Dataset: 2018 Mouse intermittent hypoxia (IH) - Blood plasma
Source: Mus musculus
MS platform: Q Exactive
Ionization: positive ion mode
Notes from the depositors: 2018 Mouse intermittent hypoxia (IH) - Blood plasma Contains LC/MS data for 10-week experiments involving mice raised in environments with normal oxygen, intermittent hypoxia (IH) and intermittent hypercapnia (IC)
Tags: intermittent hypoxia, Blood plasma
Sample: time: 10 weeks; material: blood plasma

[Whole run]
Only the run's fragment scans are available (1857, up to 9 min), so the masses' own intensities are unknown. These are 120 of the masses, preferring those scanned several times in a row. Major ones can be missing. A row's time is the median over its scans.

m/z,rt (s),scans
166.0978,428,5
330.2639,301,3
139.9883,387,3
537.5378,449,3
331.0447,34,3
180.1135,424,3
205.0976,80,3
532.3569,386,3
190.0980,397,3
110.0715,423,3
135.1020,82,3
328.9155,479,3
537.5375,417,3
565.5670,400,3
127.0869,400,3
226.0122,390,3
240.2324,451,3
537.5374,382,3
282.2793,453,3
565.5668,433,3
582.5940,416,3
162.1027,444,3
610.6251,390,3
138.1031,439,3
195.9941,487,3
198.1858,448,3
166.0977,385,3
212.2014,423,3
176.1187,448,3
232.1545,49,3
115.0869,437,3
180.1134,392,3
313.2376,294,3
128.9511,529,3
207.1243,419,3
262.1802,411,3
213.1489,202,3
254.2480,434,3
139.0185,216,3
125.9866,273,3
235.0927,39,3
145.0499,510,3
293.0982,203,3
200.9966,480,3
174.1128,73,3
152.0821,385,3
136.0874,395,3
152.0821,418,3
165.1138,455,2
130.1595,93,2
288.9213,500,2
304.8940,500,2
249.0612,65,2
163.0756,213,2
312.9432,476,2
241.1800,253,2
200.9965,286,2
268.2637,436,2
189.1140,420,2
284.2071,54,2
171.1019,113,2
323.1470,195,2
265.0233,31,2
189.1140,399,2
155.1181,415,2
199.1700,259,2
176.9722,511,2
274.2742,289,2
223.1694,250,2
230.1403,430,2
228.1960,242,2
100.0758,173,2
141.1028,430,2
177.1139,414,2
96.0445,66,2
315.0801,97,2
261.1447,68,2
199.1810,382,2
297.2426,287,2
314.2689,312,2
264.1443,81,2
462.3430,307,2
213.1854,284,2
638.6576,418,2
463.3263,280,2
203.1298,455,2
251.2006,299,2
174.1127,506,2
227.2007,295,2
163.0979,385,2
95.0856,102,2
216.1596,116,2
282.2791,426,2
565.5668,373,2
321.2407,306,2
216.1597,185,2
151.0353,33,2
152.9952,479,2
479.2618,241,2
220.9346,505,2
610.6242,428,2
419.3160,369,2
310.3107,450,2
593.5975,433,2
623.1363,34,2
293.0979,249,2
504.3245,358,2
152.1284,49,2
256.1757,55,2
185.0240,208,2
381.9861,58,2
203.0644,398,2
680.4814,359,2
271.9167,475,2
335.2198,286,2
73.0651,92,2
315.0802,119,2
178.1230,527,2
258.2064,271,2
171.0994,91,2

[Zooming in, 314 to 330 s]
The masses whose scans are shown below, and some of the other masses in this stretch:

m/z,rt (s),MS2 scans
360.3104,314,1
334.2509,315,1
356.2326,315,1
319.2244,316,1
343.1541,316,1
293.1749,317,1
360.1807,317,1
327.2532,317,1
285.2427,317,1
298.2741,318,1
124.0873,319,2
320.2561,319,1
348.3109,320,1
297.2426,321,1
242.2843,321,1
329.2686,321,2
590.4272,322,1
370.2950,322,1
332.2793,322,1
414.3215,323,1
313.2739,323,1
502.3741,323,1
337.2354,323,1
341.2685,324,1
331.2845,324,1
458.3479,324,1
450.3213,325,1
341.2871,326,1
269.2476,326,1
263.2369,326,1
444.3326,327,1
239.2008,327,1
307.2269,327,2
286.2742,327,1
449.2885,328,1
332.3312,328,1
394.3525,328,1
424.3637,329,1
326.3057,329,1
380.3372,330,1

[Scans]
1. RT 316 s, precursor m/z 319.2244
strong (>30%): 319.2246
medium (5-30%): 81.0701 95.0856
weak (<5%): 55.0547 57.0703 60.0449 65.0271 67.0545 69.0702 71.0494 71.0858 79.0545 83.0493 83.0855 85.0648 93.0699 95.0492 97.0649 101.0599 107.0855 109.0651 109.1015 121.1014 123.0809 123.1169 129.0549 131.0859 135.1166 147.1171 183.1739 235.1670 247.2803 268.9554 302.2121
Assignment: Ion formula C18H32NaO3+; adduct and structure open. This ion alone may not settle the call.
Peak formulas, by exact mass: 55.0547 C4H7+; 57.0703 C4H9+; 67.0545 C5H7+; 69.0702 C5H9+; 71.0494 C4H7O+; 71.0858 C5H11+; 79.0545 C6H7+; 81.0701 C6H9+; 83.0493 C5H7O+; 83.0855 C6H11+; 85.0648 C5H9O+; 93.0699 C7H9+; 95.0492 C6H7O+; 95.0856 C7H11+; 97.0649 C6H9O+; 101.0599 C5H9O2+; 107.0855 C8H11+; 109.0651 C7H9O+; 109.1015 C8H13+; 121.1014 C9H13+; 123.0809 C8H11O+; 123.1169 C9H15+; 129.0549 C6H9O3+; 131.0859 C10H11+; 135.1166 C10H15+; 147.1171 C11H15+; 183.1739 C12H23O+; 235.1670 C13H24NaO2+ (C5H8O lost); 319.2246 C18H32NaO3+ precursor

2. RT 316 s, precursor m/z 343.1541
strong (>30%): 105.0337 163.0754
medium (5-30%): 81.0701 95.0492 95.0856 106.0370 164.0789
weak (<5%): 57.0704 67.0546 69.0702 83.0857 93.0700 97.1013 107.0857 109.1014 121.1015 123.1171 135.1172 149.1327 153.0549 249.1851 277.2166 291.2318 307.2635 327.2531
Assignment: [M+H]+ of C20H22O5; best candidate, uncertain: Di(propylene glycol) dibenzoate, CC(COCC(C)OC(=O)c1ccccc1)OC(=O)c1ccccc1. Class: Benzene and substituted derivatives.
Peak formulas, by exact mass: 81.0701 C6H9+; 95.0492 C6H7O+; 95.0856 C7H11+; 105.0337 C7H5O+; 109.1014 C8H13+; 163.0754 C10H11O2+
Structure candidates for C20H22O5 [M+H]+, most likely first: Di(propylene glycol) dibenzoate, CC(COCC(C)OC(=O)c1ccccc1)OC(=O)c1ccccc1: 0.58; 2-(2-benzoyloxypropoxy)propyl benzoate, CC(COC(=O)c1ccccc1)OCC(C)OC(=O)c1ccccc1: 0.11; 3-(3-benzoyloxypropoxy)propyl benzoate, O=C(OCCCOCCCOC(=O)c1ccccc1)c1ccccc1: 0.10; 2-(1-benzoyloxypropan-2-yloxy)propyl benzoate, CC(COC(=O)c1ccccc1)OC(C)COC(=O)c1ccccc1: 0.09; other: 0.12

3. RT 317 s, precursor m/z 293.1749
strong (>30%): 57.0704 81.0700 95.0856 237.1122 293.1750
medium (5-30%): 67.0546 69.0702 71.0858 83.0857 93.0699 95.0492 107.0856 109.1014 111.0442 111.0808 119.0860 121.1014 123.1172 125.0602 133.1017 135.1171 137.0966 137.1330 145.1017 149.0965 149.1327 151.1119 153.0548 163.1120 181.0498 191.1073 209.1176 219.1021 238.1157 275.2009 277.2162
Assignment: Ion formula C17H25O4+; adduct and structure open.
Peak formulas, by exact mass: 57.0704 C4H9+; 67.0546 C5H7+; 69.0702 C5H9+; 71.0858 C5H11+; 81.0700 C6H9+; 83.0857 C6H11+; 93.0699 C7H9+; 95.0492 C6H7O+; 95.0856 C7H11+; 107.0856 C8H11+; 109.1014 C8H13+; 111.0442 C6H7O2+; 111.0808 C7H11O+; 119.0860 C9H11+; 121.1014 C9H13+; 123.1172 C9H15+; 125.0602 C7H9O2+; 133.1017 C10H13+; 135.1171 C10H15+; 137.0966 C9H13O+; 137.1330 C10H17+; 145.1017 C11H13+; 149.0965 C10H13O+; 149.1327 C11H17+; 151.1119 C10H15O+; 153.0548 C8H9O3+; 163.1120 C11H15O+; 181.0498 C9H9O4+; 191.1073 C12H15O2+; 209.1176 C12H17O3+ (C5H8O lost); 219.1021 C13H15O3+ (C4H10O lost); 237.1122 C13H17O4+ (C4H8 lost); 293.1750 C17H25O4+ precursor

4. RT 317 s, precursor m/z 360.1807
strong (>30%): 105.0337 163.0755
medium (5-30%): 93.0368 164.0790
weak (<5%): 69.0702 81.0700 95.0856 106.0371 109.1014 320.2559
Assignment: Elutes with scan 2, and the two masses fit one molecule, C20H22O5, as [M+H]+ there and [M+NH4]+ here. [M+NH4]+ of C20H22O5; best candidate, uncertain: Di(propylene glycol) dibenzoate, CC(COCC(C)OC(=O)c1ccccc1)OC(=O)c1ccccc1. Class: Benzene and substituted derivatives.
Peak formulas, by exact mass: 105.0337 C7H5O+; 163.0755 C10H11O2+
Structure candidates for C20H22O5 [M+NH4]+, most likely first: Di(propylene glycol) dibenzoate, CC(COCC(C)OC(=O)c1ccccc1)OC(=O)c1ccccc1: 0.62; 2-(2-benzoyloxypropoxy)propyl benzoate, CC(COC(=O)c1ccccc1)OCC(C)OC(=O)c1ccccc1: 0.14; 2-(1-benzoyloxypropan-2-yloxy)propyl benzoate, CC(COC(=O)c1ccccc1)OC(C)COC(=O)c1ccccc1: 0.06; 3-(3-benzoyloxypropoxy)propyl benzoate, O=C(OCCCOCCCOC(=O)c1ccccc1)c1ccccc1: 0.04; other: 0.14

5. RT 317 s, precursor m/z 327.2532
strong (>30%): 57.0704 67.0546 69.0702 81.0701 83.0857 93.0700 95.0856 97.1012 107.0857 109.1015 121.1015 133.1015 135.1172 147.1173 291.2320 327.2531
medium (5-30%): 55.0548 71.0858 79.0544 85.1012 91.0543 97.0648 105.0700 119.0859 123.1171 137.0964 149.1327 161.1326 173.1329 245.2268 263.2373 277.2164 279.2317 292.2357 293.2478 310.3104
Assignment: Ion formula C19H35O4+; adduct and structure open.
Peak formulas, by exact mass: 55.0548 C4H7+; 57.0704 C4H9+; 67.0546 C5H7+; 69.0702 C5H9+; 71.0858 C5H11+; 79.0544 C6H7+; 81.0701 C6H9+; 83.0857 C6H11+; 85.1012 C6H13+; 91.0543 C7H7+; 93.0700 C7H9+; 95.0856 C7H11+; 97.0648 C6H9O+; 97.1012 C7H13+; 105.0700 C8H9+; 107.0857 C8H11+; 109.1015 C8H13+; 119.0859 C9H11+; 121.1015 C9H13+; 123.1171 C9H15+; 133.1015 C10H13+; 135.1172 C10H15+; 137.0964 C9H13O+; 147.1173 C11H15+; 149.1327 C11H17+; 161.1326 C12H17+; 173.1329 C13H17+; 245.2268 C18H29+; 263.2373 C18H31O+ (CH2O2 + H2O lost); 277.2164 C18H29O2+; 279.2317 C18H31O2+ (CH4O2 lost); 291.2320 C19H31O2+ (2 H2O lost); 327.2531 C19H35O4+ precursor

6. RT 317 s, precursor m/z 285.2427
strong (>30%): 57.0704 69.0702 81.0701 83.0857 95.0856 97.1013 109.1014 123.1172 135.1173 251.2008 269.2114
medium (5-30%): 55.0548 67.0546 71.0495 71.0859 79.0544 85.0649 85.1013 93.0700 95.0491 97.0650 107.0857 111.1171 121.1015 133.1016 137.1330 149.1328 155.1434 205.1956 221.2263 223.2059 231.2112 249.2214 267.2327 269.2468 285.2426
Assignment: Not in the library, but it fragments like FA 18:1 offset by +1.9793 = +O -CH2. Likely C17H32O3, observed as [M+H]+. Treat the relationship as a lead only.
Peak formulas, by exact mass: 55.0548 C4H7+; 57.0704 C4H9+; 67.0546 C5H7+; 69.0702 C5H9+; 71.0495 C4H7O+; 71.0859 C5H11+; 79.0544 C6H7+; 81.0701 C6H9+; 83.0857 C6H11+; 85.0649 C5H9O+; 85.1013 C6H13+; 93.0700 C7H9+; 95.0491 C6H7O+; 95.0856 C7H11+; 97.0650 C6H9O+; 97.1013 C7H13+; 107.0857 C8H11+; 109.1014 C8H13+; 111.1171 C8H15+; 121.1015 C9H13+; 123.1172 C9H15+; 133.1016 C10H13+; 135.1173 C10H15+; 137.1330 C10H17+; 149.1328 C11H17+; 155.1434 C10H19O+; 249.2214 C17H29O+ (2 H2O lost); 267.2327 C17H31O2+ (H2O lost); 285.2426 C17H33O3+ precursor

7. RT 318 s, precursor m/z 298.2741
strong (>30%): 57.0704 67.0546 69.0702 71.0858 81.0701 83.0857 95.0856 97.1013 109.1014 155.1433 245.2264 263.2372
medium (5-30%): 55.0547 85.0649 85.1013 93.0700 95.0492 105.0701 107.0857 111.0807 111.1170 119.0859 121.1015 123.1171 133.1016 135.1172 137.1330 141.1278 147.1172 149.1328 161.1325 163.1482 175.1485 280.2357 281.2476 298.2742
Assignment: Ion formula C18H36NO2+; adduct and structure open.
Peak formulas, by exact mass: 55.0547 C4H7+; 57.0704 C4H9+; 67.0546 C5H7+; 69.0702 C5H9+; 71.0858 C5H11+; 81.0701 C6H9+; 83.0857 C6H11+; 85.0649 C5H9O+; 85.1013 C6H13+; 93.0700 C7H9+; 95.0492 C6H7O+; 95.0856 C7H11+; 97.1013 C7H13+; 105.0701 C8H9+; 107.0857 C8H11+; 109.1014 C8H13+; 111.0807 C7H11O+; 111.1170 C8H15+; 119.0859 C9H11+; 121.1015 C9H13+; 123.1171 C9H15+; 133.1016 C10H13+; 135.1172 C10H15+; 137.1330 C10H17+; 141.1278 C9H17O+; 147.1172 C11H15+; 149.1328 C11H17+; 155.1433 C10H19O+; 161.1325 C12H17+; 163.1482 C12H19+; 245.2264 C18H29+ (2 H2O + NH3 lost); 263.2372 C18H31O+ (H2O + NH3 lost); 281.2476 C18H33O2+ (NH3 lost); 298.2742 C18H36NO2+ precursor

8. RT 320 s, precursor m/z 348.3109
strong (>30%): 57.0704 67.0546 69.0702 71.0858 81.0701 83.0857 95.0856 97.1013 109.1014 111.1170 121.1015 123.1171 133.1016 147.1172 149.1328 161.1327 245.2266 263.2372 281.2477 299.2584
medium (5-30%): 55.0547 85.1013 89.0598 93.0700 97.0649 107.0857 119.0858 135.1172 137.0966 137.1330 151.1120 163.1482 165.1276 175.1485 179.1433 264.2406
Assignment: Ion C19H42NO4+, likely [M+NH4]+ of C19H38O4; structure open. Class: Fatty Acyls.
Peak formulas, by exact mass: 55.0547 C4H7+; 57.0704 C4H9+; 67.0546 C5H7+; 69.0702 C5H9+; 71.0858 C5H11+; 81.0701 C6H9+; 83.0857 C6H11+; 85.1013 C6H13+; 93.0700 C7H9+; 95.0856 C7H11+; 97.0649 C6H9O+; 97.1013 C7H13+; 107.0857 C8H11+; 109.1014 C8H13+; 111.1170 C8H15+; 119.0858 C9H11+; 121.1015 C9H13+; 123.1171 C9H15+; 133.1016 C10H13+; 135.1172 C10H15+; 137.0966 C9H13O+; 137.1330 C10H17+; 147.1172 C11H15+; 149.1328 C11H17+; 151.1120 C10H15O+; 161.1327 C12H17+; 163.1482 C12H19+; 165.1276 C11H17O+; 175.1485 C13H19+; 179.1433 C12H19O+; 245.2266 C18H29+; 263.2372 C18H31O+; 281.2477 C18H33O2+; 299.2584 C18H35O3+
Structure candidates for C19H38O4 [M+NH4]+, most likely first: 9-hydroxy-10-methoxyoctadecanoic acid, CCCCCCCCC(OC)C(O)CCCCCCCC(=O)O: 0.23; methyl 9,18-dihydroxyoctadecanoate, COC(=O)CCCCCCCC(O)CCCCCCCCCO: 0.08; 10-hydroxy-9-methoxyoctadecanoic acid, CCCCCCCCC(O)C(CCCCCCCC(=O)O)OC: 0.07; methyl 10,18-dihydroxyoctadecanoate, COC(=O)CCCCCCCCC(O)CCCCCCCCO: 0.04; other: 0.58

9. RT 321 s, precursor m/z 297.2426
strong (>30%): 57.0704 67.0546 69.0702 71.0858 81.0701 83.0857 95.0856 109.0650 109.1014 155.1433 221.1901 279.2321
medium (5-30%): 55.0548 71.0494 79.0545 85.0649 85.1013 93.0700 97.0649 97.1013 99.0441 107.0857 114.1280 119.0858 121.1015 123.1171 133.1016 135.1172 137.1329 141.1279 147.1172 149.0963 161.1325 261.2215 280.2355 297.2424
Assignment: Ion formula C18H33O3+; adduct and structure open.
Peak formulas, by exact mass: 55.0548 C4H7+; 57.0704 C4H9+; 67.0546 C5H7+; 69.0702 C5H9+; 71.0494 C4H7O+; 71.0858 C5H11+; 79.0545 C6H7+; 81.0701 C6H9+; 83.0857 C6H11+; 85.0649 C5H9O+; 85.1013 C6H13+; 93.0700 C7H9+; 95.0856 C7H11+; 97.0649 C6H9O+; 97.1013 C7H13+; 99.0441 C5H7O2+; 107.0857 C8H11+; 109.0650 C7H9O+; 109.1014 C8H13+; 119.0858 C9H11+; 121.1015 C9H13+; 123.1171 C9H15+; 133.1016 C10H13+; 135.1172 C10H15+; 137.1329 C10H17+; 141.1279 C9H17O+; 147.1172 C11H15+; 149.0963 C10H13O+; 155.1433 C10H19O+; 161.1325 C12H17+; 221.1901 C15H25O+ (C3H8O2 lost); 261.2215 C18H29O+ (2 H2O lost); 279.2321 C18H31O2+ (H2O lost); 297.2424 C18H33O3+ precursor

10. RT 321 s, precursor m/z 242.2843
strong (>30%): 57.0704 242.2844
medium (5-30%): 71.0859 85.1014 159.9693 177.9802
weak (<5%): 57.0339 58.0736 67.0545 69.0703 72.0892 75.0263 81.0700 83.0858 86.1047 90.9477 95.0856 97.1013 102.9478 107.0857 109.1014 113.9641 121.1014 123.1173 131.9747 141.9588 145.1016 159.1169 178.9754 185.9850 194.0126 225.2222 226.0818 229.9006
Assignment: Ion formula C16H36N+; adduct and structure open. Class: Organonitrogen compounds.
Peak formulas, by exact mass: 57.0704 C4H9+; 69.0703 C5H9+; 71.0859 C5H11+; 85.1014 C6H13+; 97.1013 C7H13+; 242.2844 C16H36N+ precursor

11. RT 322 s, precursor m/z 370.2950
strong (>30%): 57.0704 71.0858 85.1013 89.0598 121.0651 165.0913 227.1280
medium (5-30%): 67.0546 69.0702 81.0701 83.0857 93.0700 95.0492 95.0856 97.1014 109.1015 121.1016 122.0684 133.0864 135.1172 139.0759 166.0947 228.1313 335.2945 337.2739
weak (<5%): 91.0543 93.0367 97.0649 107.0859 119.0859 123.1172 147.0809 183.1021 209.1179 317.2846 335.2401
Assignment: Ion C21H40NO4+, likely [M+NH4]+ of C21H36O4; structure open. Class: Phenol ethers.
Peak formulas, by exact mass: 57.0704 C4H9+; 67.0546 C5H7+; 69.0702 C5H9+; 71.0858 C5H11+; 81.0701 C6H9+; 83.0857 C6H11+; 85.1013 C6H13+; 93.0700 C7H9+; 95.0492 C6H7O+; 95.0856 C7H11+; 97.1014 C7H13+; 107.0859 C8H11+; 109.1015 C8H13+; 119.0859 C9H11+; 121.0651 C8H9O+; 121.1016 C9H13+; 123.1172 C9H15+; 135.1172 C10H15+; 139.0759 C8H11O2+; 147.0809 C10H11O+; 165.0913 C10H13O2+; 227.1280 C12H19O4+

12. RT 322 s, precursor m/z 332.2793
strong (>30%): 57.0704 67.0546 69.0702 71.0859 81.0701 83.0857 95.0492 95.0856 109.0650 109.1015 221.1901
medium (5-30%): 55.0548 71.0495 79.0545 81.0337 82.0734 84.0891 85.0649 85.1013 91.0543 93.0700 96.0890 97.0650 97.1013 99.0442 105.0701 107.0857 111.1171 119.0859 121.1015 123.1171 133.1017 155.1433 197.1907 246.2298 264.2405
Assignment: Ion C18H38NO4+, likely [M+NH4]+ of C18H34O4; structure open.
Peak formulas, by exact mass: 55.0548 C4H7+; 57.0704 C4H9+; 67.0546 C5H7+; 69.0702 C5H9+; 71.0495 C4H7O+; 71.0859 C5H11+; 79.0545 C6H7+; 81.0337 C5H5O+; 81.0701 C6H9+; 83.0857 C6H11+; 85.0649 C5H9O+; 85.1013 C6H13+; 91.0543 C7H7+; 93.0700 C7H9+; 95.0492 C6H7O+; 95.0856 C7H11+; 97.0650 C6H9O+; 97.1013 C7H13+; 99.0442 C5H7O2+; 105.0701 C8H9+; 107.0857 C8H11+; 109.0650 C7H9O+; 109.1015 C8H13+; 111.1171 C8H15+; 119.0859 C9H11+; 121.1015 C9H13+; 123.1171 C9H15+; 133.1017 C10H13+; 155.1433 C10H19O+; 197.1907 C13H25O+; 221.1901 C15H25O+

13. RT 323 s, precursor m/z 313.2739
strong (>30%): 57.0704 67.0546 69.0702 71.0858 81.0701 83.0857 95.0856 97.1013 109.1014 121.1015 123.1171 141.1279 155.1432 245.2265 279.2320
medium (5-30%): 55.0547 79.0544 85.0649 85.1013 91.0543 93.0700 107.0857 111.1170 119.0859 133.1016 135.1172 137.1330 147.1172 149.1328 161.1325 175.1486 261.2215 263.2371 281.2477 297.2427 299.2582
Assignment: Comes out with scan 8, and together they fit one molecule, C19H38O4, as [M+NH4]+ there and [M+H-H2O]+ here. The ion is then C19H37O3+.
Peak formulas, by exact mass: 55.0547 C4H7+; 57.0704 C4H9+; 67.0546 C5H7+; 69.0702 C5H9+; 71.0858 C5H11+; 79.0544 C6H7+; 81.0701 C6H9+; 83.0857 C6H11+; 85.0649 C5H9O+; 85.1013 C6H13+; 91.0543 C7H7+; 93.0700 C7H9+; 95.0856 C7H11+; 97.1013 C7H13+; 107.0857 C8H11+; 109.1014 C8H13+; 111.1170 C8H15+; 119.0859 C9H11+; 121.1015 C9H13+; 123.1171 C9H15+; 133.1016 C10H13+; 135.1172 C10H15+; 137.1330 C10H17+; 141.1279 C9H17O+; 147.1172 C11H15+; 149.1328 C11H17+; 155.1432 C10H19O+; 161.1325 C12H17+; 245.2265 C18H29+; 261.2215 C18H29O+; 263.2371 C18H31O+; 279.2320 C18H31O2+; 281.2477 C18H33O2+ (CH4O lost); 297.2427 C18H33O3+ (CH4 lost); 299.2582 C18H35O3+ (CH2 lost)

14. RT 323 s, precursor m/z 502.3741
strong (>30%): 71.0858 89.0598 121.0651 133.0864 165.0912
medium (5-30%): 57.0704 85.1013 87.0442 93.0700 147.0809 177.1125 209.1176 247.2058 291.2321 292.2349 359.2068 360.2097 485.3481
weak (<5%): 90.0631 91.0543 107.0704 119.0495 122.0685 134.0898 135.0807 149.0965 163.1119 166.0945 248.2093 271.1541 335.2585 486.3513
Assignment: Ion formula C27H52NO7+; adduct and structure open. Class: Benzene and substituted derivatives.
Peak formulas, by exact mass: 57.0704 C4H9+; 71.0858 C5H11+; 85.1013 C6H13+; 87.0442 C4H7O2+; 93.0700 C7H9+; 121.0651 C8H9O+; 147.0809 C10H11O+; 149.0965 C10H13O+; 165.0912 C10H13O2+; 209.1176 C12H17O3+; 247.2058 C17H27O+; 271.1541 C14H23O5+; 359.2068 C18H31O7+; 485.3481 C27H49O7+ (NH3 lost)

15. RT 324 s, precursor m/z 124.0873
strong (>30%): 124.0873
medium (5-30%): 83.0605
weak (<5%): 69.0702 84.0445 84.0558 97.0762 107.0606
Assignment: Ion formula C6H10N3+; adduct and structure open. Class: Diazines.
Peak formulas, by exact mass: 69.0702 C5H9+ (CHN3 lost); 83.0605 C4H7N2+ (C2H3N lost); 84.0558 C3H6N3+ (C3H4 lost); 97.0762 C5H9N2+ (HCN lost); 107.0606 C6H7N2+ (NH3 lost); 124.0873 C6H10N3+ precursor

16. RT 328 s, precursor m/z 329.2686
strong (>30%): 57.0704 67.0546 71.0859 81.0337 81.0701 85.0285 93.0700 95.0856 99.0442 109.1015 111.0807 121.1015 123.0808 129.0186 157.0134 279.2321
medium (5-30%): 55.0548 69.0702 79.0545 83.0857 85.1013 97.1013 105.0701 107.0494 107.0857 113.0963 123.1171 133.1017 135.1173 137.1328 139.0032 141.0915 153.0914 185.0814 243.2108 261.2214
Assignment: Ion C19H37O4+, likely [M+H]+ of C19H36O4; structure open.
Peak formulas, by exact mass: 55.0548 C4H7+; 57.0704 C4H9+; 67.0546 C5H7+; 69.0702 C5H9+; 71.0859 C5H11+; 79.0545 C6H7+; 81.0337 C5H5O+; 81.0701 C6H9+; 83.0857 C6H11+; 85.0285 C4H5O2+; 85.1013 C6H13+; 93.0700 C7H9+; 95.0856 C7H11+; 97.1013 C7H13+; 99.0442 C5H7O2+; 105.0701 C8H9+; 107.0494 C7H7O+; 107.0857 C8H11+; 109.1015 C8H13+; 111.0807 C7H11O+; 113.0963 C7H13O+; 121.1015 C9H13+; 123.0808 C8H11O+; 123.1171 C9H15+; 133.1017 C10H13+; 135.1173 C10H15+; 137.1328 C10H17+; 141.0915 C8H13O2+; 153.0914 C9H13O2+; 243.2108 C18H27+; 261.2214 C18H29O+; 279.2321 C18H31O2+

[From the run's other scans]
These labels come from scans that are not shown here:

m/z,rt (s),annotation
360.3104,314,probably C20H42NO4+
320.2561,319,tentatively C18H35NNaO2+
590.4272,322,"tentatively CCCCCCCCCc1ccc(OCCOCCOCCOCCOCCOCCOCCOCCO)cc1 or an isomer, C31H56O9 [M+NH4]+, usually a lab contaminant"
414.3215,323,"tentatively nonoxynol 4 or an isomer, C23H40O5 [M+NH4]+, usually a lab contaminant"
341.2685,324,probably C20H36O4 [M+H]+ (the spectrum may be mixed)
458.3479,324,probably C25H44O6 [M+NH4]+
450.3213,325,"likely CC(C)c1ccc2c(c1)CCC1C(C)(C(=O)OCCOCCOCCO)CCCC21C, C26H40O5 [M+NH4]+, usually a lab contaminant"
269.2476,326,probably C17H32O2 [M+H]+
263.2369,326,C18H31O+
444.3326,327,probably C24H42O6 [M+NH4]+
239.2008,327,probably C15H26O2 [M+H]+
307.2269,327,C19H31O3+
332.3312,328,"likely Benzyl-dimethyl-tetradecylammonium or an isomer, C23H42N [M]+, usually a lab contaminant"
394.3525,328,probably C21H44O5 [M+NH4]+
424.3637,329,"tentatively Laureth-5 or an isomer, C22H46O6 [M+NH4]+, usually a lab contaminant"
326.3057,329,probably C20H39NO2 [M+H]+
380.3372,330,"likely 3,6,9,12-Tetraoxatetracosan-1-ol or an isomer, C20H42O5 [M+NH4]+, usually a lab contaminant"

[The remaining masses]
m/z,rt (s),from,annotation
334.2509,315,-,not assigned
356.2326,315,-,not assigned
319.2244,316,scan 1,probably C18H32NaO3+
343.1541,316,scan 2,"tentatively Di(propylene glycol) dibenzoate, C20H22O5 [M+H]+, usually a lab contaminant"
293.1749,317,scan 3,C17H25O4+
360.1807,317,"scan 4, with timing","probably [M+NH4]+ of the molecule that gives 343.1541 (tentatively Di(propylene glycol) dibenzoate), usually a lab contaminant"
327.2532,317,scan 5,C19H35O4+
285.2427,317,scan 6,probably C17H32O3 [M+H]+
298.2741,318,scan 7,C18H36NO2+
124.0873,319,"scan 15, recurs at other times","C6H10N3+ (perhaps background, or a peak's tail)"
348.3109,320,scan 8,probably C19H38O4 [M+NH4]+
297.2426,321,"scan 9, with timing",probably [M+H-H2O]+ of the molecule that gives 332.2793 (C18H34O4)
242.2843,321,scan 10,C16H36N+
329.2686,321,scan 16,probably C19H36O4 [M+H]+
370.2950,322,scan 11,probably C21H36O4 [M+NH4]+
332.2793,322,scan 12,probably C18H34O4 [M+NH4]+
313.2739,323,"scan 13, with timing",probably [M+H-H2O]+ of the molecule that gives 348.3109 (C19H38O4)
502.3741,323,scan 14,C27H52NO7+
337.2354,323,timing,probably [M+Na]+ of the molecule that gives 332.2793 (C18H34O4)
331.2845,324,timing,probably [M+H]+ of the molecule that gives 348.3109 (C19H38O4)
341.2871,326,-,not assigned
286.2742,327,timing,probably [M+NH4]+ of the molecule that gives 269.2476 (C17H32O2)
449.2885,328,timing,probably [M+Na]+ of the molecule that gives 444.3326 (C24H42O6)

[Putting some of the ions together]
- At 316 s, 2 masses probably come from one molecule, tentatively Di(propylene glycol) dibenzoate (C20H22O5), usually a lab contaminant: 343.1541 [M+H]+ and 360.1807 [M+NH4]+.
- At 320 s, 3 masses probably come from one molecule, C19H38O4: 348.3109 [M+NH4]+, 331.2845 [M+H]+ and 313.2739 [M+H-H2O]+.
- At 322 s, 3 masses probably come from one molecule, C18H34O4: 332.2793 [M+NH4]+, 337.2354 [M+Na]+ and 297.2426 [M+H-H2O]+.
- At 326 s, 2 masses probably come from one molecule, C17H32O2: 269.2476 [M+H]+ and 286.2742 [M+NH4]+.
- At 327 s, 2 masses probably come from one molecule, C24H42O6: 444.3326 [M+NH4]+ and 449.2885 [M+Na]+.